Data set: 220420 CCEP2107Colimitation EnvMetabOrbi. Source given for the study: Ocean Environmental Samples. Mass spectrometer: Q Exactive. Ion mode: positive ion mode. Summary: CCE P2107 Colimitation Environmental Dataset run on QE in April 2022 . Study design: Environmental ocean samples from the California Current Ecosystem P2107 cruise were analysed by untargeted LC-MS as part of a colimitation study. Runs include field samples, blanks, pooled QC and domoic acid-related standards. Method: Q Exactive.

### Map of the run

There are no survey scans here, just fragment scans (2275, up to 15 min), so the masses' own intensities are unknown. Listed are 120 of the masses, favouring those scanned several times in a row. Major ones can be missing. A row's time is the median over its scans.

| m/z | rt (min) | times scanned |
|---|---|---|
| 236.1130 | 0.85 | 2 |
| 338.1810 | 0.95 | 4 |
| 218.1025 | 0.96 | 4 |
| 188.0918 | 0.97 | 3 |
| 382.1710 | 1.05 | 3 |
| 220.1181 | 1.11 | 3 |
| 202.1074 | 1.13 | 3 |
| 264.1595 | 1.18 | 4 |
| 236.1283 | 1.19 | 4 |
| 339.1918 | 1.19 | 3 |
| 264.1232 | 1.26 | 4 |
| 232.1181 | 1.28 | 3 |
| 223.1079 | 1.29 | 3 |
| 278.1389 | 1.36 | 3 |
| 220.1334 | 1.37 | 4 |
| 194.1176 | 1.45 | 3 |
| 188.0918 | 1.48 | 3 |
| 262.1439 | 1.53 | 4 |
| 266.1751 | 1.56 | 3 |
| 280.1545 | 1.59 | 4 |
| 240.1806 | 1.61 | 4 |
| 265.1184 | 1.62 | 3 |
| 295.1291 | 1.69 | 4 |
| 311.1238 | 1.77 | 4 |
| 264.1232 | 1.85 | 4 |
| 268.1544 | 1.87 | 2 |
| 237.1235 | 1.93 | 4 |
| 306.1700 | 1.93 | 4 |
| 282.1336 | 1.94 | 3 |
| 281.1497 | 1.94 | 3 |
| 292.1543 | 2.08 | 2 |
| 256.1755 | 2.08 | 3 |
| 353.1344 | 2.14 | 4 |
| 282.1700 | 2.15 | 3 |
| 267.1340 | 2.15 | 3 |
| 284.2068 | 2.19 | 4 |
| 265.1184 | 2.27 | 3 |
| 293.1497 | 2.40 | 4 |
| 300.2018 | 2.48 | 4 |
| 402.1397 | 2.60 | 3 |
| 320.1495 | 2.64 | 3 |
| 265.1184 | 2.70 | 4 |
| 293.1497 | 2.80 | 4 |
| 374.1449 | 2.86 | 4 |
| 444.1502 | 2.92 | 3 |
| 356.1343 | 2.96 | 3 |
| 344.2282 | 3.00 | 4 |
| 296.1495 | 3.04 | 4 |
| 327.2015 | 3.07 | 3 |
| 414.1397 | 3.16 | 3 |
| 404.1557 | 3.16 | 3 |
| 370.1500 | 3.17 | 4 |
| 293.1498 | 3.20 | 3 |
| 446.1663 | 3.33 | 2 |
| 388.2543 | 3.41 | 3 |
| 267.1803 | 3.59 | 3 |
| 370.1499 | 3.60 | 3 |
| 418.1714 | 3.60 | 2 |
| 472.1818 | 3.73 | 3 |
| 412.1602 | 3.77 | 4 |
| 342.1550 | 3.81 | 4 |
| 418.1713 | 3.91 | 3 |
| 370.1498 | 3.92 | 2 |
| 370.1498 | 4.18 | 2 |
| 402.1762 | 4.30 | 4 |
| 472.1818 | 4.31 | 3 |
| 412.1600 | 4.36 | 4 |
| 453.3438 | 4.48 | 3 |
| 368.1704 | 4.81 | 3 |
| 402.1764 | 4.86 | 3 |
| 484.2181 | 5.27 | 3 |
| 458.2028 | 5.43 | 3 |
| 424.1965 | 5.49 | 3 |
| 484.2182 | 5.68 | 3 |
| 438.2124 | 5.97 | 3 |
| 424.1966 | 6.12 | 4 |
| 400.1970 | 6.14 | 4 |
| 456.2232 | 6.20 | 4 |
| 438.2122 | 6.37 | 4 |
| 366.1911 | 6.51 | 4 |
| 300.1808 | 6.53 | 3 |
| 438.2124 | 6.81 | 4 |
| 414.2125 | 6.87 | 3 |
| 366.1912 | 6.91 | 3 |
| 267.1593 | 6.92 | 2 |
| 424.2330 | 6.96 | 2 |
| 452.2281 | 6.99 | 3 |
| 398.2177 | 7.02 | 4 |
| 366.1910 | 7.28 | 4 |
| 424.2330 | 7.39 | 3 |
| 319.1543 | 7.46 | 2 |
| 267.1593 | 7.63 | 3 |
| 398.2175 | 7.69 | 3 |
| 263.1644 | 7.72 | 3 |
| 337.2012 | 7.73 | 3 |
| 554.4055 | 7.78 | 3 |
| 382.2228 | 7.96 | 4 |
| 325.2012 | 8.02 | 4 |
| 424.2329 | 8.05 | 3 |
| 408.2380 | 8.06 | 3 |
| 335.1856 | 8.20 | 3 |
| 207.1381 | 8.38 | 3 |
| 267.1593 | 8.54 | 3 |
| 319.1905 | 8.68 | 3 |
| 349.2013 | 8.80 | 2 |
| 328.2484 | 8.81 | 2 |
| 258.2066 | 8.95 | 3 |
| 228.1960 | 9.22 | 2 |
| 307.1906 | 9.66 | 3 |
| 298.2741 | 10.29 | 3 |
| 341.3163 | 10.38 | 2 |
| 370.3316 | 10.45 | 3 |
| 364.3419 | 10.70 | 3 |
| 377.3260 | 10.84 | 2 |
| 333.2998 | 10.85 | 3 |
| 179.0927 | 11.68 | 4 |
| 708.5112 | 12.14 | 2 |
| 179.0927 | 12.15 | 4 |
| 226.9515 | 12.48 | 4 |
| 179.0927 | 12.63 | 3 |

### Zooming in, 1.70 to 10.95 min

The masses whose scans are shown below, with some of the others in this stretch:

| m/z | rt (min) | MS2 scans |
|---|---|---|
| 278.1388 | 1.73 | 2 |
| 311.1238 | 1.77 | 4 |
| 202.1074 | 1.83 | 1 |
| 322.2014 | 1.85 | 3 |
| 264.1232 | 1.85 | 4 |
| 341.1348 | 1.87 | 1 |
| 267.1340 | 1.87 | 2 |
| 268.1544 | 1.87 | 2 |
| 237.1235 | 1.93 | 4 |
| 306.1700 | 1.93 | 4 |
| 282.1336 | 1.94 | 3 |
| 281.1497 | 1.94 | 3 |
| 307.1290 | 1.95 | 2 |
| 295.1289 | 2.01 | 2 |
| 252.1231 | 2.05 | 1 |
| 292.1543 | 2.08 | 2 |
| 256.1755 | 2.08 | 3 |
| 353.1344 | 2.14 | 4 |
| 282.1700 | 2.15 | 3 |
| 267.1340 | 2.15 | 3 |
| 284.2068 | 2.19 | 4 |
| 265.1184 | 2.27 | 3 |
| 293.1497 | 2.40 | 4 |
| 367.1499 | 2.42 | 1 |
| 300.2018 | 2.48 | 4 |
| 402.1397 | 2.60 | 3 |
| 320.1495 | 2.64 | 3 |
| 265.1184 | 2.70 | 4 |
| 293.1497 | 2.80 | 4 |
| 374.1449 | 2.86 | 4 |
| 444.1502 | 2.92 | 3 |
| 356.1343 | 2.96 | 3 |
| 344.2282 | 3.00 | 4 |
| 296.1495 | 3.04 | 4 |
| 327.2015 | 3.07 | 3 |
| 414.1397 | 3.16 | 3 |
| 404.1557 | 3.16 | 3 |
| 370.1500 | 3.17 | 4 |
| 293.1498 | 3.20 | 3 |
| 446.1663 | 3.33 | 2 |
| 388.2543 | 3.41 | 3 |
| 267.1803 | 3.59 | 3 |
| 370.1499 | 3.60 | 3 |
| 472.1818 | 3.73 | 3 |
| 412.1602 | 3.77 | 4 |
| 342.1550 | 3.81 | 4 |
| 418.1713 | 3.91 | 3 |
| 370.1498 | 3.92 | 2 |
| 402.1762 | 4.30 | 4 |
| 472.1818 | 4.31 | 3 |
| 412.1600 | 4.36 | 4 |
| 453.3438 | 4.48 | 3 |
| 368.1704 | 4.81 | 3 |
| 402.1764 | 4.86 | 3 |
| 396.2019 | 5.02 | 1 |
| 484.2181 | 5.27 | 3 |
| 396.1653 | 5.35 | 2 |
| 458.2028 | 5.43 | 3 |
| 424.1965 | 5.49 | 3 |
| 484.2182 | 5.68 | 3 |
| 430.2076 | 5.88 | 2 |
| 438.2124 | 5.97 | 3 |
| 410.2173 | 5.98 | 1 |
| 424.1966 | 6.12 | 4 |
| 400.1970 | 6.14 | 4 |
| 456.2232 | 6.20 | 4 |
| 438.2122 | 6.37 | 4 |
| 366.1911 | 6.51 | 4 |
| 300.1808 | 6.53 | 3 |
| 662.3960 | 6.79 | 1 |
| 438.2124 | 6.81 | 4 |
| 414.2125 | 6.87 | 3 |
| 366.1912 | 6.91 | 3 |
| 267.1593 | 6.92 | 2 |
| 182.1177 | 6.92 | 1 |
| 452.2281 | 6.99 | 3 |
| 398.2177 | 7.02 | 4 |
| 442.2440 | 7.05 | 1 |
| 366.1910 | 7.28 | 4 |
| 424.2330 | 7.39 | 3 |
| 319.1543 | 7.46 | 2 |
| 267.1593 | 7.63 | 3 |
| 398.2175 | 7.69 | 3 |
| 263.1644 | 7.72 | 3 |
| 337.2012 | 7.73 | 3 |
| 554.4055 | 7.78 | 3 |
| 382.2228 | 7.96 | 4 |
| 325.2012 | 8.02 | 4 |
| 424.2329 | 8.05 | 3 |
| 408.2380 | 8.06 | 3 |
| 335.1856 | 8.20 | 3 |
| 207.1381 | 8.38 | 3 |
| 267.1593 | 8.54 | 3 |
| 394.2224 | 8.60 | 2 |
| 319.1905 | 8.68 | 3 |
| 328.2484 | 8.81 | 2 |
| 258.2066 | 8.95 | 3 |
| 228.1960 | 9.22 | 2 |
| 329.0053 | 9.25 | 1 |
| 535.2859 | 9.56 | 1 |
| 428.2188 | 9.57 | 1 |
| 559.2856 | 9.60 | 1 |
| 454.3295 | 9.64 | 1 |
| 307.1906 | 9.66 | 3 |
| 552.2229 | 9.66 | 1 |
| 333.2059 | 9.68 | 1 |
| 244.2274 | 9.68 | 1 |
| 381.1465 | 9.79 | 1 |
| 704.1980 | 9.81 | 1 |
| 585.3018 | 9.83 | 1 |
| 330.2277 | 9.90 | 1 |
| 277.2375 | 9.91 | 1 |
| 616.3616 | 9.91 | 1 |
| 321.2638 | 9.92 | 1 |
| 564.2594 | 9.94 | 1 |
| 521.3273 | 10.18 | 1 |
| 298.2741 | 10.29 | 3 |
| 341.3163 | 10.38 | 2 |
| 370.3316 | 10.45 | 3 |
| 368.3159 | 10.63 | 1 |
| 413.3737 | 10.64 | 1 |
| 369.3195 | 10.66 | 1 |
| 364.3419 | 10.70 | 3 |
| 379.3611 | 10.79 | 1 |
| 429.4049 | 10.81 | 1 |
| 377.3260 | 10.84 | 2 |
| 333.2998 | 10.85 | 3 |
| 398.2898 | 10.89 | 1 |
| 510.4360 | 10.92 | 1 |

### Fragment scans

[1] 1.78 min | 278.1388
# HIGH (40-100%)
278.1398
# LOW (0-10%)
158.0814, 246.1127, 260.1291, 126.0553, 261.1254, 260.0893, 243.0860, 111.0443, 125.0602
Composition C15H20NO4+; not identified further. (p = 1.00).
Peak formulas, by exact mass:
  m/z 278.1398 C15H20NO4+ (precursor)
  m/z 260.1291 C15H18NO3+ (loss of H2O)
  m/z 246.1127 C14H16NO3+ (loss of CH4O)
  m/z 158.0814 C7H12NO3+ (loss of C8H8O)
  m/z 126.0553 C6H8NO2+ (loss of C9H12O2)
  m/z 125.0602 C7H9O2+ (loss of C8H11NO2)
  m/z 111.0443 C6H7O2+ (loss of C9H13NO2)

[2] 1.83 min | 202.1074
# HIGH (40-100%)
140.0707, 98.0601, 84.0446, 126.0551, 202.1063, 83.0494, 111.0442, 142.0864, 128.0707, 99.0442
Composition C9H16NO4+; not identified further. (p = 1.00).
Peak formulas, by exact mass:
  m/z 202.1063 C9H16NO4+ (precursor)
  m/z 142.0864 C7H12NO2+ (loss of C2H4O2)
  m/z 140.0707 C7H10NO2+ (loss of C2H6O2)
  m/z 128.0707 C6H10NO2+ (loss of C3H6O2)
  m/z 126.0551 C6H8NO2+ (loss of C3H8O2)
  m/z 111.0442 C6H7O2+ (loss of C3H9NO2)
  m/z 99.0442 C5H7O2+ (loss of C4H9NO2)
  m/z 98.0601 C5H8NO+ (loss of C4H8O3)
  m/z 84.0446 C4H6NO+ (loss of C5H10O3)
  m/z 83.0494 C5H7O+ (loss of C4H9NO3)

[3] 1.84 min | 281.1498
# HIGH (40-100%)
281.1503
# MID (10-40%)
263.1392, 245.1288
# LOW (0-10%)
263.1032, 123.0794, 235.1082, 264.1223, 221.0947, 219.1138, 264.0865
Composition C14H21N2O4+; not identified further. (p = 0.99).
Peak formulas, by exact mass:
  m/z 281.1503 C14H21N2O4+ (precursor)
  m/z 263.1392 C14H19N2O3+ (loss of H2O)
  m/z 245.1288 C14H17N2O2+ (loss of 2 H2O)
  m/z 235.1082 C12H15N2O3+ (loss of C2H6O)
  m/z 219.1138 C12H15N2O2+ (loss of C2H6O2)
Possible structures for C14H20N2O4 [M+H]+ (probability):
  NCCCC(NC(Cc1ccccc1)C(=O)O)C(=O)O: 0.15
  2,5-bis(propylamino)terephthalic acid, CCCNc1cc(C(=O)O)c(NCCC)cc1C(=O)O: 0.09
  none of these: 0.76

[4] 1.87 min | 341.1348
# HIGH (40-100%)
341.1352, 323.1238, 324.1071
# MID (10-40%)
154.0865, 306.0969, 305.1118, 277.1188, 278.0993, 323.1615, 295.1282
Composition C15H21N2O7+; not identified further. (p = 1.00).
Peak formulas, by exact mass:
  m/z 341.1352 C15H21N2O7+ (precursor)
  m/z 323.1238 C15H19N2O6+ (loss of H2O)
  m/z 306.0969 C15H16NO6+ (loss of H2O + NH3)
  m/z 295.1282 C14H19N2O5+ (loss of CH2O2)
  m/z 277.1188 C14H17N2O4+ (loss of CH2O2 + H2O)
  m/z 154.0865 C8H12NO2+ (loss of C7H9NO5)

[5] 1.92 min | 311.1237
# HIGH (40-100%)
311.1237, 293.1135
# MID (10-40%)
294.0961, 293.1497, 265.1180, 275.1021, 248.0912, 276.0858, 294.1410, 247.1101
Composition C14H19N2O6+; not identified further. (p = 1.00).
Peak formulas, by exact mass:
  m/z 311.1237 C14H19N2O6+ (precursor)
  m/z 293.1135 C14H17N2O5+ (loss of H2O)
  m/z 275.1021 C14H15N2O4+ (loss of 2 H2O)
  m/z 265.1180 C13H17N2O4+ (loss of CH2O2)
  m/z 248.0912 C13H14NO4+ (loss of CH5NO2)

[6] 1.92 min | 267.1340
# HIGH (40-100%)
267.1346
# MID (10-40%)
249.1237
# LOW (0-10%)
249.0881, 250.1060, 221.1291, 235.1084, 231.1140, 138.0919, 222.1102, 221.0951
Composition C13H19N2O4+; not identified further. (p = 0.95).
Peak formulas, by exact mass:
  m/z 267.1346 C13H19N2O4+ (precursor)
  m/z 249.1237 C13H17N2O3+ (loss of H2O)
  m/z 235.1084 C12H15N2O3+ (loss of CH4O)
  m/z 231.1140 C13H15N2O2+ (loss of 2 H2O)
  m/z 221.1291 C12H17N2O2+ (loss of CH2O2)
  m/z 138.0919 C8H12NO+ (loss of C5H7NO3)

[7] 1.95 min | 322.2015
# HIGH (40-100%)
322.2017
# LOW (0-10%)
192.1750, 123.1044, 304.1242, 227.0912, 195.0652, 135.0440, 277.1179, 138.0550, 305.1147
Composition C18H28NO4+; not identified further. (p = 0.96).
Peak formulas, by exact mass:
  m/z 322.2017 C18H28NO4+ (precursor)
  m/z 195.0652 C10H11O4+ (loss of C8H17N)
  m/z 192.1750 C13H22N+ (loss of C5H6O4)
  m/z 138.0550 C7H8NO2+ (loss of C11H20O2)
  m/z 135.0440 C8H7O2+ (loss of C10H21NO2)

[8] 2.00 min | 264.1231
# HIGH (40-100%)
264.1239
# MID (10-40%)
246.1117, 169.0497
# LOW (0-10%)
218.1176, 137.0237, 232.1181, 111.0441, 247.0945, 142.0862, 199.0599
Composition C14H18NO4+; not identified further. (p = 1.00).
Peak formulas, by exact mass:
  m/z 264.1239 C14H18NO4+ (precursor)
  m/z 246.1117 C14H16NO3+ (loss of H2O)
  m/z 218.1176 C13H16NO2+ (loss of CH2O2)
  m/z 169.0497 C8H9O4+ (loss of C6H9N)
  m/z 142.0862 C7H12NO2+ (loss of C7H6O2)
  m/z 137.0237 C7H5O3+ (loss of C7H13NO)
  m/z 111.0441 C6H7O2+ (loss of C8H11NO2)

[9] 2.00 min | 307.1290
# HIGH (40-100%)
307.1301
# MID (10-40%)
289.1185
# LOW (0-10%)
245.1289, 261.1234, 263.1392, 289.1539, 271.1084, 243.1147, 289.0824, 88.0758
Composition C15H19N2O5+; not identified further. (p = 1.00).
Peak formulas, by exact mass:
  m/z 307.1301 C15H19N2O5+ (precursor)
  m/z 289.1185 C15H17N2O4+ (loss of H2O)
  m/z 271.1084 C15H15N2O3+ (loss of 2 H2O)
  m/z 263.1392 C14H19N2O3+ (loss of CO2)
  m/z 261.1234 C14H17N2O3+ (loss of CH2O2)
  m/z 245.1289 C14H17N2O2+ (loss of CH2O3)
  m/z 88.0758 C4H10NO+

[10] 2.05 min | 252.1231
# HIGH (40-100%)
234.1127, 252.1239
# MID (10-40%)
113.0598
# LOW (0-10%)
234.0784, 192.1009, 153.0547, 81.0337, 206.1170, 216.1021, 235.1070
Ion C13H18NO4+, likely [M+H]+ of C13H17NO4; structure open. (p = 0.70).
Peak formulas, by exact mass:
  m/z 252.1239 C13H18NO4+ (precursor)
  m/z 234.1127 C13H16NO3+ (loss of H2O)
  m/z 216.1021 C13H14NO2+ (loss of 2 H2O)
  m/z 206.1170 C12H16NO2+ (loss of CH2O2)
  m/z 153.0547 C8H9O3+ (loss of C5H9NO)
  m/z 113.0598 C6H9O2+ (loss of C7H9NO2)
  m/z 81.0337 C5H5O+ (loss of C8H13NO3)

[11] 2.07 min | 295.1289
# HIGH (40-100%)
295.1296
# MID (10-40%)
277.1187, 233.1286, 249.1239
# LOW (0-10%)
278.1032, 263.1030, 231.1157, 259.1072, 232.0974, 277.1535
Composition C14H19N2O5+; not identified further. (p = 1.00).
Peak formulas, by exact mass:
  m/z 295.1296 C14H19N2O5+ (precursor)
  m/z 278.1032 C14H16NO5+ (loss of NH3)
  m/z 277.1187 C14H17N2O4+ (loss of H2O)
  m/z 263.1030 C13H15N2O4+ (loss of CH4O)
  m/z 259.1072 C14H15N2O3+ (loss of 2 H2O)
  m/z 249.1239 C13H17N2O3+ (loss of CH2O2)
  m/z 233.1286 C13H17N2O2+ (loss of CH2O3)
  m/z 232.0974 C13H14NO3+ (loss of CH5NO2)

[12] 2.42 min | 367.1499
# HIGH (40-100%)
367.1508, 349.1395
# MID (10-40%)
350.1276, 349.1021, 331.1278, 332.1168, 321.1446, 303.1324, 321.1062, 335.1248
Composition C17H23N2O7+; not identified further. A better scan would help confirm this.

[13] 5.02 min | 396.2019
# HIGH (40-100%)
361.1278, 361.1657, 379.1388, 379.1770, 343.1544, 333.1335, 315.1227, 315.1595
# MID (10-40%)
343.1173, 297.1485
Ion C20H30NO7+, likely [M+NH4]+ of C20H26O7; structure open. (p = 0.99).
Peak formulas, by exact mass:
  m/z 361.1657 C20H25O6+ (loss of H2O + NH3)
  m/z 343.1544 C20H23O5+ (loss of 2 H2O + NH3)
  m/z 333.1335 C18H21O6+
  m/z 315.1595 C19H23O4+
  m/z 315.1227 C18H19O5+
  m/z 297.1485 C19H21O3+

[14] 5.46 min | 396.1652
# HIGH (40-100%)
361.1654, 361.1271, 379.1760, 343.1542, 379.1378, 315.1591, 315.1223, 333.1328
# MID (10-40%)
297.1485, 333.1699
Ion C19H26NO8+, likely [M+NH4]+ of C19H22O8; structure open. (p = 0.89).
Peak formulas, by exact mass:
  m/z 333.1328 C18H21O6+ (loss of CH5NO2)
  m/z 315.1223 C18H19O5+

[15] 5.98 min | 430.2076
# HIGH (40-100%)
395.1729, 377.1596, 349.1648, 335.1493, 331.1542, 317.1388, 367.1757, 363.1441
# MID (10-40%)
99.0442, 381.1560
Ion C20H32NO9+, likely [M+NH4]+ of C20H28O9; structure open. (p = 0.97).
Peak formulas, by exact mass:
  m/z 377.1596 C20H25O7+ (loss of 2 H2O + NH3)
  m/z 367.1757 C19H27O7+ (loss of CH5NO2)
  m/z 363.1441 C19H23O7+
  m/z 349.1648 C19H25O6+
  m/z 335.1493 C18H23O6+
  m/z 331.1542 C19H23O5+
  m/z 317.1388 C18H21O5+
  m/z 99.0442 C5H7O2+

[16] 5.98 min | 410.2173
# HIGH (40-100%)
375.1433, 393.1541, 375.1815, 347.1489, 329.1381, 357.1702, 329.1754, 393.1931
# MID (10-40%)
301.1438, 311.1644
Ion C21H32NO7+, likely [M+NH4]+ of C21H28O7; structure open. (p = 0.96).
Peak formulas, by exact mass:
  m/z 375.1815 C21H27O6+ (loss of H2O + NH3)
  m/z 357.1702 C21H25O5+ (loss of 2 H2O + NH3)
  m/z 347.1489 C19H23O6+
  m/z 329.1754 C20H25O4+
  m/z 329.1381 C19H21O5+
  m/z 311.1644 C20H23O3+
  m/z 301.1438 C18H21O4+

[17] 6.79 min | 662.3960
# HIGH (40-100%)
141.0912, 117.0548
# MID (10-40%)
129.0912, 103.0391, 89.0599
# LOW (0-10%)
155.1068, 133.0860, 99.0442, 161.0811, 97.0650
Ion C29H60NO15+, likely [M+NH4]+ of C29H56O15; structure open. (p = 0.99). Class: Carboxylic acids and derivatives.
Peak formulas, by exact mass:
  m/z 161.0811 C7H13O4+
  m/z 155.1068 C9H15O2+
  m/z 141.0912 C8H13O2+
  m/z 133.0860 C6H13O3+
  m/z 129.0912 C7H13O2+
  m/z 117.0548 C5H9O3+
  m/z 103.0391 C4H7O3+
  m/z 99.0442 C5H7O2+
  m/z 97.0650 C6H9O+
  m/z 89.0599 C4H9O2+
Possible structures for C29H56O15 [M+NH4]+ (probability):
  COC(=O)COCCOCCOCCOCCOCCOCCOCCOCCOCCOCCOCC(=O)OC(C)(C)C: 0.18
  CC(C)(C)OC(=O)COCCOCCOCCOCCOCCOCCOCCOCCOCCOCCOCCC(=O)O: 0.04
  C=COCCOCCOCCOCCOCCOCCOCCOCCOCCOCCOCCOCCOCC(=O)OC: 0.04
  none of these: 0.74

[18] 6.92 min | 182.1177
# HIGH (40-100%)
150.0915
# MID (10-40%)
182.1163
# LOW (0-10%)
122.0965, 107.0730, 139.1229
Ion C10H16NO2+, likely [M+H]+ of C10H15NO2; structure open. (p = 0.93). Class: Pyridines and derivatives.
Peak formulas, by exact mass:
  m/z 182.1163 C10H16NO2+ (precursor)
  m/z 150.0915 C9H12NO+ (loss of CH4O)
  m/z 122.0965 C8H12N+ (loss of C2H4O2)

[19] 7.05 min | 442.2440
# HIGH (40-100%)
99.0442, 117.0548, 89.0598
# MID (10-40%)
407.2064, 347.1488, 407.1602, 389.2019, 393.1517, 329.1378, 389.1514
Ion C22H36NO8+, likely [M+NH4]+ of C22H32O8; structure open. (p = 0.96).
Peak formulas, by exact mass:
  m/z 407.2064 C22H31O7+ (loss of H2O + NH3)
  m/z 347.1488 C19H23O6+
  m/z 329.1378 C19H21O5+
  m/z 117.0548 C5H9O3+
  m/z 99.0442 C5H7O2+
  m/z 89.0598 C4H9O2+

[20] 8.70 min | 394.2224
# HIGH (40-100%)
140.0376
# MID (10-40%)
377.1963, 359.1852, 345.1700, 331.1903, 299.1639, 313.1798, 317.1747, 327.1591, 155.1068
Ion C21H32NO6+, likely [M+NH4]+ of C21H28O6; structure open. (p = 0.95).
Peak formulas, by exact mass:
  m/z 377.1963 C21H29O6+ (loss of NH3)
  m/z 359.1852 C21H27O5+ (loss of H2O + NH3)
  m/z 345.1700 C20H25O5+
  m/z 331.1903 C20H27O4+ (loss of CH5NO2)
  m/z 327.1591 C20H23O4+
  m/z 317.1747 C19H25O4+ (loss of C2H7NO2)
  m/z 313.1798 C20H25O3+
  m/z 299.1639 C19H23O3+
  m/z 155.1068 C9H15O2+

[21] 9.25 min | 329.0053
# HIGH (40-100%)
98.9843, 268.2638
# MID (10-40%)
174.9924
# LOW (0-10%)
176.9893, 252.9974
Ion formula probably C9H19Cl3O4P+. The selected precursor is its M+2 isotope peak. (p = 0.56)

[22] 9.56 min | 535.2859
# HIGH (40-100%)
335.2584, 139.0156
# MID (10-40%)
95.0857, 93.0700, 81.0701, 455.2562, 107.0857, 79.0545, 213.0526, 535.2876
Small ions: 107.0857 C8H11+, 95.0857 C7H11+, 93.0700 C7H9+, 81.0701 C6H9+, 79.0545 C6H7+. Ranked ion formulas (unconfirmed): C26H48O7PS+ 0.12.

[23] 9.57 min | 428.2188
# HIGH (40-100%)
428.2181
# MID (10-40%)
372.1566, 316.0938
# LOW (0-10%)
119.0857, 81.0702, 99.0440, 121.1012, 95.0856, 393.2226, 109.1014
Reads as metal adduct ion. (p = 0.66)

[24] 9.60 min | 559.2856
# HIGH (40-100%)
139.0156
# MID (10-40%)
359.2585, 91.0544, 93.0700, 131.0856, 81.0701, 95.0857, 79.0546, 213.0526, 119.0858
Ion formula probably C28H48O7PS+. (p = 0.85).
Peak formulas, by exact mass:
  m/z 359.2585 C23H35O3+
  m/z 213.0526 C6H14O6P+
  m/z 139.0156 C3H8O4P+
  m/z 131.0856 C10H11+
  m/z 119.0858 C9H11+
  m/z 95.0857 C7H11+
  m/z 93.0700 C7H9+
  m/z 91.0544 C7H7+
  m/z 81.0701 C6H9+
  m/z 79.0546 C6H7+

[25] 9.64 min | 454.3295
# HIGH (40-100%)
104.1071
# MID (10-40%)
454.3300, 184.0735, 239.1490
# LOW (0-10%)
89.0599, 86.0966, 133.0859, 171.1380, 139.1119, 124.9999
Tentatively the lipid LPC O-14:0 (C22H48NO6P, [M+H]+). (p = 0.52).
Peak formulas, by exact mass:
  m/z 454.3300 C22H49NO6P+ (precursor)
  m/z 184.0735 C5H15NO4P+
  m/z 171.1380 C10H19O2+
  m/z 139.1119 C9H15O+
  m/z 124.9999 C2H6O4P+
  m/z 104.1071 C5H14NO+
  m/z 86.0966 C5H12N+

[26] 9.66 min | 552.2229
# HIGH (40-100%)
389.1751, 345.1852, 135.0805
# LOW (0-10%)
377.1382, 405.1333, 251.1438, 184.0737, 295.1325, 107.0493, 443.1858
Ranked ion formulas (unconfirmed): C30H34NO9+ 0.81. Under C30H34NO9+: assigned ions: 405.1333 C24H21O6+, 389.1751 C25H25O4+, 377.1382 C23H21O5+, 345.1852 C24H25O2+, 251.1438 C18H19O+, 135.0805 C9H11O+.

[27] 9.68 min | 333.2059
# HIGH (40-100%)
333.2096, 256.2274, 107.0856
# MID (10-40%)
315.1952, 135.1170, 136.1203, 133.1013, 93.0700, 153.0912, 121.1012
Mass differences fit H2O to 315.1952. Small ions: 153.0912 C9H13O2+, 135.1170 C10H15+, 133.1013 C10H13+, 121.1012 C9H13+, 107.0856 C8H11+, 93.0700 C7H9+.

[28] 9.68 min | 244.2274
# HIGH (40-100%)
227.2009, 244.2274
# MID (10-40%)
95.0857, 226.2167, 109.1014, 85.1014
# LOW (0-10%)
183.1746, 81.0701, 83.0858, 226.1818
[M+H]+ of C14H29NO2; a weak lead is N-lauroylethanolamine, CCCCCCCCCCCC(=O)NCCO or something close to it. (p = 0.51). Class: Organonitrogen compounds.
Peak formulas, by exact mass:
  m/z 244.2274 C14H30NO2+ (precursor)
  m/z 227.2009 C14H27O2+ (loss of NH3)
  m/z 226.2167 C14H28NO+ (loss of H2O)
  m/z 183.1746 C12H23O+ (loss of C2H7NO)
  m/z 109.1014 C8H13+
  m/z 95.0857 C7H11+
  m/z 85.1014 C6H13+ (loss of C8H17NO2)
  m/z 83.0858 C6H11+ (loss of C8H19NO2)
  m/z 81.0701 C6H9+

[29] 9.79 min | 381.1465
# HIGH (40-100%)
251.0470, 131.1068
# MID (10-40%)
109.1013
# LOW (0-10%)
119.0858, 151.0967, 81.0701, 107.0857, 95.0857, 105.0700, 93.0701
Small ions: 151.0967 C6H15O4+, 131.1068 C7H15O2+, 119.0858 C9H11+, 109.1013 C8H13+, 107.0857 C8H11+, 105.0700 C8H9+, 95.0857 C7H11+, 93.0701 C7H9+, 81.0701 C6H9+. Ranked ion formulas (unconfirmed): C19H26O6P+ 0.26.

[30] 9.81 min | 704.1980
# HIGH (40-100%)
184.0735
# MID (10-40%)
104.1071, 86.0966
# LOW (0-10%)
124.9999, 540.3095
Small ions: 104.1071 C5H14NO+, 86.0966 C5H12N+.

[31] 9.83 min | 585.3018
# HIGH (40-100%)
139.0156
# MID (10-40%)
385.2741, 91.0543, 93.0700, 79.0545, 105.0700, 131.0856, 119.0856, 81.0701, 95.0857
Small ions: 131.0856 C10H11+, 119.0856 C9H11+, 105.0700 C8H9+, 95.0857 C7H11+, 93.0700 C7H9+, 91.0543 C7H7+, 81.0701 C6H9+, 79.0545 C6H7+.

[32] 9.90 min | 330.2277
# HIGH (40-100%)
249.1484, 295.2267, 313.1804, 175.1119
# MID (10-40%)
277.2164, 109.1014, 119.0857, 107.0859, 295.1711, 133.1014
Ion C17H32NO5+, likely [M+NH4]+ of C17H28O5; structure open. A better scan would help confirm this. (p = 0.73).
Peak formulas, by exact mass:
  m/z 249.1484 C15H21O3+
  m/z 175.1119 C12H15O+
  m/z 133.1014 C10H13+
  m/z 119.0857 C9H11+
  m/z 109.1014 C8H13+
  m/z 107.0859 C8H11+

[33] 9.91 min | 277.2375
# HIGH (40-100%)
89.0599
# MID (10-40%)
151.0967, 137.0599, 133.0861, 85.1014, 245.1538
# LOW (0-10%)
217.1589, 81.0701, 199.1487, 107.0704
[M+H]+ of C15H32O4; a weak lead is 2-[2-(2-nonoxyethoxy)ethoxy]ethanol, CCCCCCCCCOCCOCCOCCO or something close to it. (p = 0.51).
Peak formulas, by exact mass:
  m/z 151.0967 C6H15O4+ (loss of C9H18)
  m/z 107.0704 C4H11O3+ (loss of C11H22O)
  m/z 85.1014 C6H13+ (loss of C9H20O4)
  m/z 81.0701 C6H9+
Possible structures for C15H32O4 [M+H]+ (probability):
  2-[2-(2-nonoxyethoxy)ethoxy]ethanol, CCCCCCCCCOCCOCCOCCO: 0.25
  none of these: 0.75

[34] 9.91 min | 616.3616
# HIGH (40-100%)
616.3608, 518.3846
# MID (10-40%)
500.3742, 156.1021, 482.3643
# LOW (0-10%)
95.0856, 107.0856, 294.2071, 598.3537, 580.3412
Mass differences fit 2 H2O to 580.3412, H3PO4 to 518.3846. Small ions: 156.1021 C8H14NO2+, 107.0856 C8H11+, 95.0856 C7H11+. Ranked ion formulas (unconfirmed): C33H55KNO7+ 0.10.

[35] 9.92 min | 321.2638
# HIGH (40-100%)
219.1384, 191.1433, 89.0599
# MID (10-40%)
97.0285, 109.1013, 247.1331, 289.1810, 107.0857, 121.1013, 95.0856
Ion C17H37O5+, likely [M+H]+ of C17H36O5; structure open. (p = 0.91). Class: Organooxygen compounds. A better scan would help confirm this.
Peak formulas, by exact mass:
  m/z 121.1013 C9H13+
  m/z 109.1013 C8H13+
  m/z 107.0857 C8H11+
  m/z 97.0285 C5H5O2+
  m/z 95.0856 C7H11+

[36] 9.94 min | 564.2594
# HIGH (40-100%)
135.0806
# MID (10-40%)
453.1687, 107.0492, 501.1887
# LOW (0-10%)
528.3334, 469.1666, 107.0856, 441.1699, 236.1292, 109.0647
Small ions: 135.0806 C9H11O+, 109.0647 C7H9O+, 107.0856 C8H11+, 107.0492 C7H7O+.

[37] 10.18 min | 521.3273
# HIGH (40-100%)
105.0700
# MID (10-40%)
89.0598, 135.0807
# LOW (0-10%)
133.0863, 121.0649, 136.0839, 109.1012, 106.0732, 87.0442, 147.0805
Small ions: 135.0807 C9H11O+, 133.0863 C6H13O3+, 121.0649 C8H9O+, 105.0700 C8H9+, 89.0598 C4H9O2+. Ranked ion formulas (unconfirmed): C33H45O5+ 0.43.

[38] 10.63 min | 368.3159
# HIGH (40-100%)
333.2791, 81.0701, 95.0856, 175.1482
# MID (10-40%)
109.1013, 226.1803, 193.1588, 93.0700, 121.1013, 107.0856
Tentatively the lipid FA 20:1 amide of glycine (C22H41NO3, [M+H]+). (p = 0.54).
Peak formulas, by exact mass:
  m/z 333.2791 C22H37O2+ (loss of H2O + NH3)
  m/z 226.1803 C13H24NO2+ (loss of C9H18O)
  m/z 193.1588 C13H21O+ (loss of C9H21NO2)
  m/z 175.1482 C13H19+
  m/z 121.1013 C9H13+
  m/z 109.1013 C8H13+
  m/z 107.0856 C8H11+
  m/z 95.0856 C7H11+
  m/z 93.0700 C7H9+
  m/z 81.0701 C6H9+

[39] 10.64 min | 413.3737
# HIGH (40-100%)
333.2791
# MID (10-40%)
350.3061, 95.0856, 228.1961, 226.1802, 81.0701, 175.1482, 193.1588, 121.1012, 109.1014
Small ions: 121.1012 C9H13+, 109.1014 C8H13+, 95.0856 C7H11+, 81.0701 C6H9+. Ranked ion formulas (unconfirmed): C24H49N2O3+ 0.49.

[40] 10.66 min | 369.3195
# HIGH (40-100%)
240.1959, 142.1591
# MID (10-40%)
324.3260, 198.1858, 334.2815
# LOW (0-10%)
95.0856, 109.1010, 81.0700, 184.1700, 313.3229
Composition C22H42NO3+; not identified further. The selected precursor is its M+1 isotope peak. (p = 0.92)

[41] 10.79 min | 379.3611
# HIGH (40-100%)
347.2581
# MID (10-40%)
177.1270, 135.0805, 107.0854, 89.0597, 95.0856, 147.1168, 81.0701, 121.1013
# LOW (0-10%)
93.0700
Ion formula probably C21H48NO4+. The selected precursor is its M+1 isotope peak.

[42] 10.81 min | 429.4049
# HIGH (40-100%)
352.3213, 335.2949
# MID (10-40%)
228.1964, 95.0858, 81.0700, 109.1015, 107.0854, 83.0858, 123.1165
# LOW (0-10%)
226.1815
Ion formula probably C25H53N2O3+. A better scan would help confirm this. (p = 0.75).
Peak formulas, by exact mass:
  m/z 352.3213 C22H42NO2+
  m/z 228.1964 C13H26NO2+
  m/z 123.1165 C9H15+
  m/z 109.1015 C8H13+
  m/z 107.0854 C8H11+
  m/z 95.0858 C7H11+
  m/z 83.0858 C6H11+
  m/z 81.0700 C6H9+

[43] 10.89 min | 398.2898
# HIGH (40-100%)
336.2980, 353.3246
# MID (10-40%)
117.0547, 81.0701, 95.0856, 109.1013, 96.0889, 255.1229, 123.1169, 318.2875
Ion C22H40NO5+, likely [M+NH4]+ of C22H36O5; structure open. Some main peaks are unassigned, so the spectrum may be mixed.

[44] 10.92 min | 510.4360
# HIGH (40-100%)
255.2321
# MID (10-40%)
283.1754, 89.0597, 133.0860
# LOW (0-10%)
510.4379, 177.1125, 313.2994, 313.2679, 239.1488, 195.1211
[M+NH4]+ of C27H56O7; a weak lead is CCCCCCCCCCCCCCCOCCOCCOCCOCCOCCOCCO or something close to it. (p = 0.52).
Peak formulas, by exact mass:
  m/z 510.4379 C27H60NO7+ (precursor)
  m/z 283.1754 C12H27O7+
  m/z 255.2321 C16H31O2+

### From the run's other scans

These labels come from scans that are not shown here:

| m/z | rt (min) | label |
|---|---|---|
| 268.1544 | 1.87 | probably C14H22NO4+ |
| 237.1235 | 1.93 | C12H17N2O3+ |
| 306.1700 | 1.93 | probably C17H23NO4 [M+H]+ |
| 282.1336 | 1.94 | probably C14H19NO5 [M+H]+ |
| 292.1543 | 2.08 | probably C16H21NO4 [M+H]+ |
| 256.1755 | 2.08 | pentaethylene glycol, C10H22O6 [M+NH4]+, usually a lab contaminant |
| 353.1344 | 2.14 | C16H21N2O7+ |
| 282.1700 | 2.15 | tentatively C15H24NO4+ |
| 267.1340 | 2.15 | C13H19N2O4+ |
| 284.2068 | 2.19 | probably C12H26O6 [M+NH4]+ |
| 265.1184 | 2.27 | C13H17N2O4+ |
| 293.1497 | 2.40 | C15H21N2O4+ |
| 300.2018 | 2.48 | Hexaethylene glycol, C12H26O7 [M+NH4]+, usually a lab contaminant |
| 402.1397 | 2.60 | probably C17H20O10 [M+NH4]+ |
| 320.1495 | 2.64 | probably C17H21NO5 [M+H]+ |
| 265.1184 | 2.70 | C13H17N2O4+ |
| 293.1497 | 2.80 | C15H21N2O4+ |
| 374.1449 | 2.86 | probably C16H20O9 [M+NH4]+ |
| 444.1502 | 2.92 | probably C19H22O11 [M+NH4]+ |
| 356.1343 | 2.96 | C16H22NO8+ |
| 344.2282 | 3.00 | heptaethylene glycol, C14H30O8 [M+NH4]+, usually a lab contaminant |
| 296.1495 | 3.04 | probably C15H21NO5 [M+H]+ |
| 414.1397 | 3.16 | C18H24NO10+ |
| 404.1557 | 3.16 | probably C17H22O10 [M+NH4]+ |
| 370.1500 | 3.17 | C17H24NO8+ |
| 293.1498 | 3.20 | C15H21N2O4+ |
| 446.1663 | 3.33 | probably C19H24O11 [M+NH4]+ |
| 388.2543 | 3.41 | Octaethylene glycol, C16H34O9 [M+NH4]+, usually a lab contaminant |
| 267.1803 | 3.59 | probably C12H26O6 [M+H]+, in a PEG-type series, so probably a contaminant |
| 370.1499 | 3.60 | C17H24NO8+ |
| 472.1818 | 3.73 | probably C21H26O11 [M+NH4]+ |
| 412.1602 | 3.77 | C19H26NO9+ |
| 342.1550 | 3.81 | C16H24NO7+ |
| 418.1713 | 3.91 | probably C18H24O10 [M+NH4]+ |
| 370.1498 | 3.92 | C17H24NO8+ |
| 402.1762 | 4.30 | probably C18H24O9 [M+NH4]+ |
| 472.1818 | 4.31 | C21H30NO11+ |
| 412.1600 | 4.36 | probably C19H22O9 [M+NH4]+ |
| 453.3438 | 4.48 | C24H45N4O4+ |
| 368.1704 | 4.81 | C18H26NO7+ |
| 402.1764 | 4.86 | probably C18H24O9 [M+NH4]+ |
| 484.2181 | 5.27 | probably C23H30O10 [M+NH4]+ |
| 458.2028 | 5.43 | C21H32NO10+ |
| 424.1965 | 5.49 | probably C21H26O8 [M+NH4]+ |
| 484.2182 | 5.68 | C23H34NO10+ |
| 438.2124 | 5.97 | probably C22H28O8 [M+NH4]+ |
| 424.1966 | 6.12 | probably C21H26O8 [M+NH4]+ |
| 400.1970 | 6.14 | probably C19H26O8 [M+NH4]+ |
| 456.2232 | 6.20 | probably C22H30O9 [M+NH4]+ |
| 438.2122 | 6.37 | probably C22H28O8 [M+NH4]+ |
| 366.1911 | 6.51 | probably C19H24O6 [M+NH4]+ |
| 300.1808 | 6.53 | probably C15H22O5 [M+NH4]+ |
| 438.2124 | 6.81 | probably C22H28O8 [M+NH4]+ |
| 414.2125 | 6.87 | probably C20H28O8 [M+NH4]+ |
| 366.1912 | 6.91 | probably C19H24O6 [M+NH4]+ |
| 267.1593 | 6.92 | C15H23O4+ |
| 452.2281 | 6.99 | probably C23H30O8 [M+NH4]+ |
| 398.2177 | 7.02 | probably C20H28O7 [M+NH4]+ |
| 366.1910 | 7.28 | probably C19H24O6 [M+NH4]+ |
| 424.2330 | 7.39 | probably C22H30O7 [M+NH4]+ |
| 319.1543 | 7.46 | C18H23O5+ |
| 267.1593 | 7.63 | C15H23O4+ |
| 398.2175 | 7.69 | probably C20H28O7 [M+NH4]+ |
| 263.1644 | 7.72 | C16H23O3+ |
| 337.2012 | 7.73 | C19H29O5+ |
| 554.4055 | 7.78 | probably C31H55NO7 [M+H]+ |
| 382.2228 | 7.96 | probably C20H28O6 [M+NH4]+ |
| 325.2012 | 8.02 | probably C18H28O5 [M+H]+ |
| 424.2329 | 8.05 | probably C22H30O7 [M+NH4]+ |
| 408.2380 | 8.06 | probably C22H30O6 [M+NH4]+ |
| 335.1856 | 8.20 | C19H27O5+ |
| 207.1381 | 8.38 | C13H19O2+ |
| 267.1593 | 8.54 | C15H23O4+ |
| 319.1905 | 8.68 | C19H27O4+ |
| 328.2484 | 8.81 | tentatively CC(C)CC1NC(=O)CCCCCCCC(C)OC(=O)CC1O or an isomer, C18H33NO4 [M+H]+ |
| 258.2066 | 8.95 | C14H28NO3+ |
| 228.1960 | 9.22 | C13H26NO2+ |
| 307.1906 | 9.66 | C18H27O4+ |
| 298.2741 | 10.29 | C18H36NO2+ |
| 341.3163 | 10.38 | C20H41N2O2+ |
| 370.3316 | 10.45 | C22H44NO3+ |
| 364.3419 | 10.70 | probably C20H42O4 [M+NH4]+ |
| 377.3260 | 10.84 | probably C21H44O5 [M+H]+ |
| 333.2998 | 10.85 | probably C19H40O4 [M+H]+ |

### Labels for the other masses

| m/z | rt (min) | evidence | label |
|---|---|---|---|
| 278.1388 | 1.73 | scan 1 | C15H20NO4+ |
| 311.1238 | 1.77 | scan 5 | C14H19N2O6+ |
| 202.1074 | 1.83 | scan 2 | C9H16NO4+ |
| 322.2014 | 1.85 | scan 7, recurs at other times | C18H28NO4+ (perhaps background, or a peak's tail) |
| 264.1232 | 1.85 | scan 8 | C14H18NO4+ |
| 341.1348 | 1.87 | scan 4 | C15H21N2O7+ |
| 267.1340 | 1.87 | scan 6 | C13H19N2O4+ |
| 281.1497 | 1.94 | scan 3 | C14H21N2O4+ |
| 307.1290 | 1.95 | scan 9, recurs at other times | C15H19N2O5+ (perhaps background, or a peak's tail) |
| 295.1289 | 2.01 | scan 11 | C14H19N2O5+ |
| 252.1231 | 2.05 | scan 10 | probably C13H17NO4 [M+H]+ |
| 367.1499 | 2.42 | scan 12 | probably C17H23N2O7+ |
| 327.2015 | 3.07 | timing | probably [M+H]+ of the molecule that gives 344.2282 (heptaethylene glycol), usually a lab contaminant |
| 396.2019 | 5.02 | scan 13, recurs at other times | probably C20H26O7 [M+NH4]+ (perhaps background, or a peak's tail) |
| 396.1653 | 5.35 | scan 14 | probably C19H22O8 [M+NH4]+ |
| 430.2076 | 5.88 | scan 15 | probably C20H28O9 [M+NH4]+ |
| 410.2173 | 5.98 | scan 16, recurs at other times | probably C21H28O7 [M+NH4]+ (perhaps background, or a peak's tail) |
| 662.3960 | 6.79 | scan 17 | probably C29H56O15 [M+NH4]+ |
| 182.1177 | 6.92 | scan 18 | probably C10H15NO2 [M+H]+ |
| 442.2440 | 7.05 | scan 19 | probably C22H32O8 [M+NH4]+ |
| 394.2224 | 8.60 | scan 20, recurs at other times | probably C21H28O6 [M+NH4]+ (perhaps background, or a peak's tail) |
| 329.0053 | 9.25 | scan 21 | perhaps an isotope peak of C9H19Cl3O4P+ |
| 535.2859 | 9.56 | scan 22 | not assigned |
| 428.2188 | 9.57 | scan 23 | probably a metal adduct ion |
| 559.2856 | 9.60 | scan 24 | tentatively C28H48O7PS+ |
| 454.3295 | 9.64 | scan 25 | tentatively LPC O-14:0, C22H48NO6P [M+H]+ |
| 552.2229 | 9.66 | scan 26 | not assigned |
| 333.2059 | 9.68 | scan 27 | not assigned |
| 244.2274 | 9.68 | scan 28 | tentatively N-lauroylethanolamine or an isomer, C14H29NO2 [M+H]+ |
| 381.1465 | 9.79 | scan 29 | not assigned |
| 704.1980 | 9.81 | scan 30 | not assigned |
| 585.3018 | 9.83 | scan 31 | not assigned |
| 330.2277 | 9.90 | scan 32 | probably C17H28O5 [M+NH4]+ |
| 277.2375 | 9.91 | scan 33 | tentatively 2-[2-(2-nonoxyethoxy)ethoxy]ethanol or an isomer, C15H32O4 [M+H]+, usually a lab contaminant |
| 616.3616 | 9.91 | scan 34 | not assigned |
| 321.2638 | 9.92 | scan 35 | probably C17H36O5 [M+H]+ |
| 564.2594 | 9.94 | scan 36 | not assigned |
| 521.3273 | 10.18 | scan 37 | not assigned |
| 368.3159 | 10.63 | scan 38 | tentatively FA 20:1 amide of glycine, C22H41NO3 [M+H]+ |
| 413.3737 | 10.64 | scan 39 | not assigned |
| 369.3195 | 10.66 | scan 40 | perhaps an isotope peak of C22H42NO3+ |
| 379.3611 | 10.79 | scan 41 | perhaps an isotope peak of C21H48NO4+ |
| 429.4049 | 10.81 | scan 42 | tentatively C25H53N2O3+ |
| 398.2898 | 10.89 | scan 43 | probably C22H36O5 [M+NH4]+ (the spectrum may be mixed) |
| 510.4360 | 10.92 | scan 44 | tentatively CCCCCCCCCCCCCCCOCCOCCOCCOCCOCCOCCO or an isomer, C27H56O7 [M+NH4]+, usually a lab contaminant |

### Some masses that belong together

- At 3.00 min, 2 masses probably come from one molecule, heptaethylene glycol (C14H30O8), usually a lab contaminant: 344.2282 [M+NH4]+ and 327.2015 [M+H]+.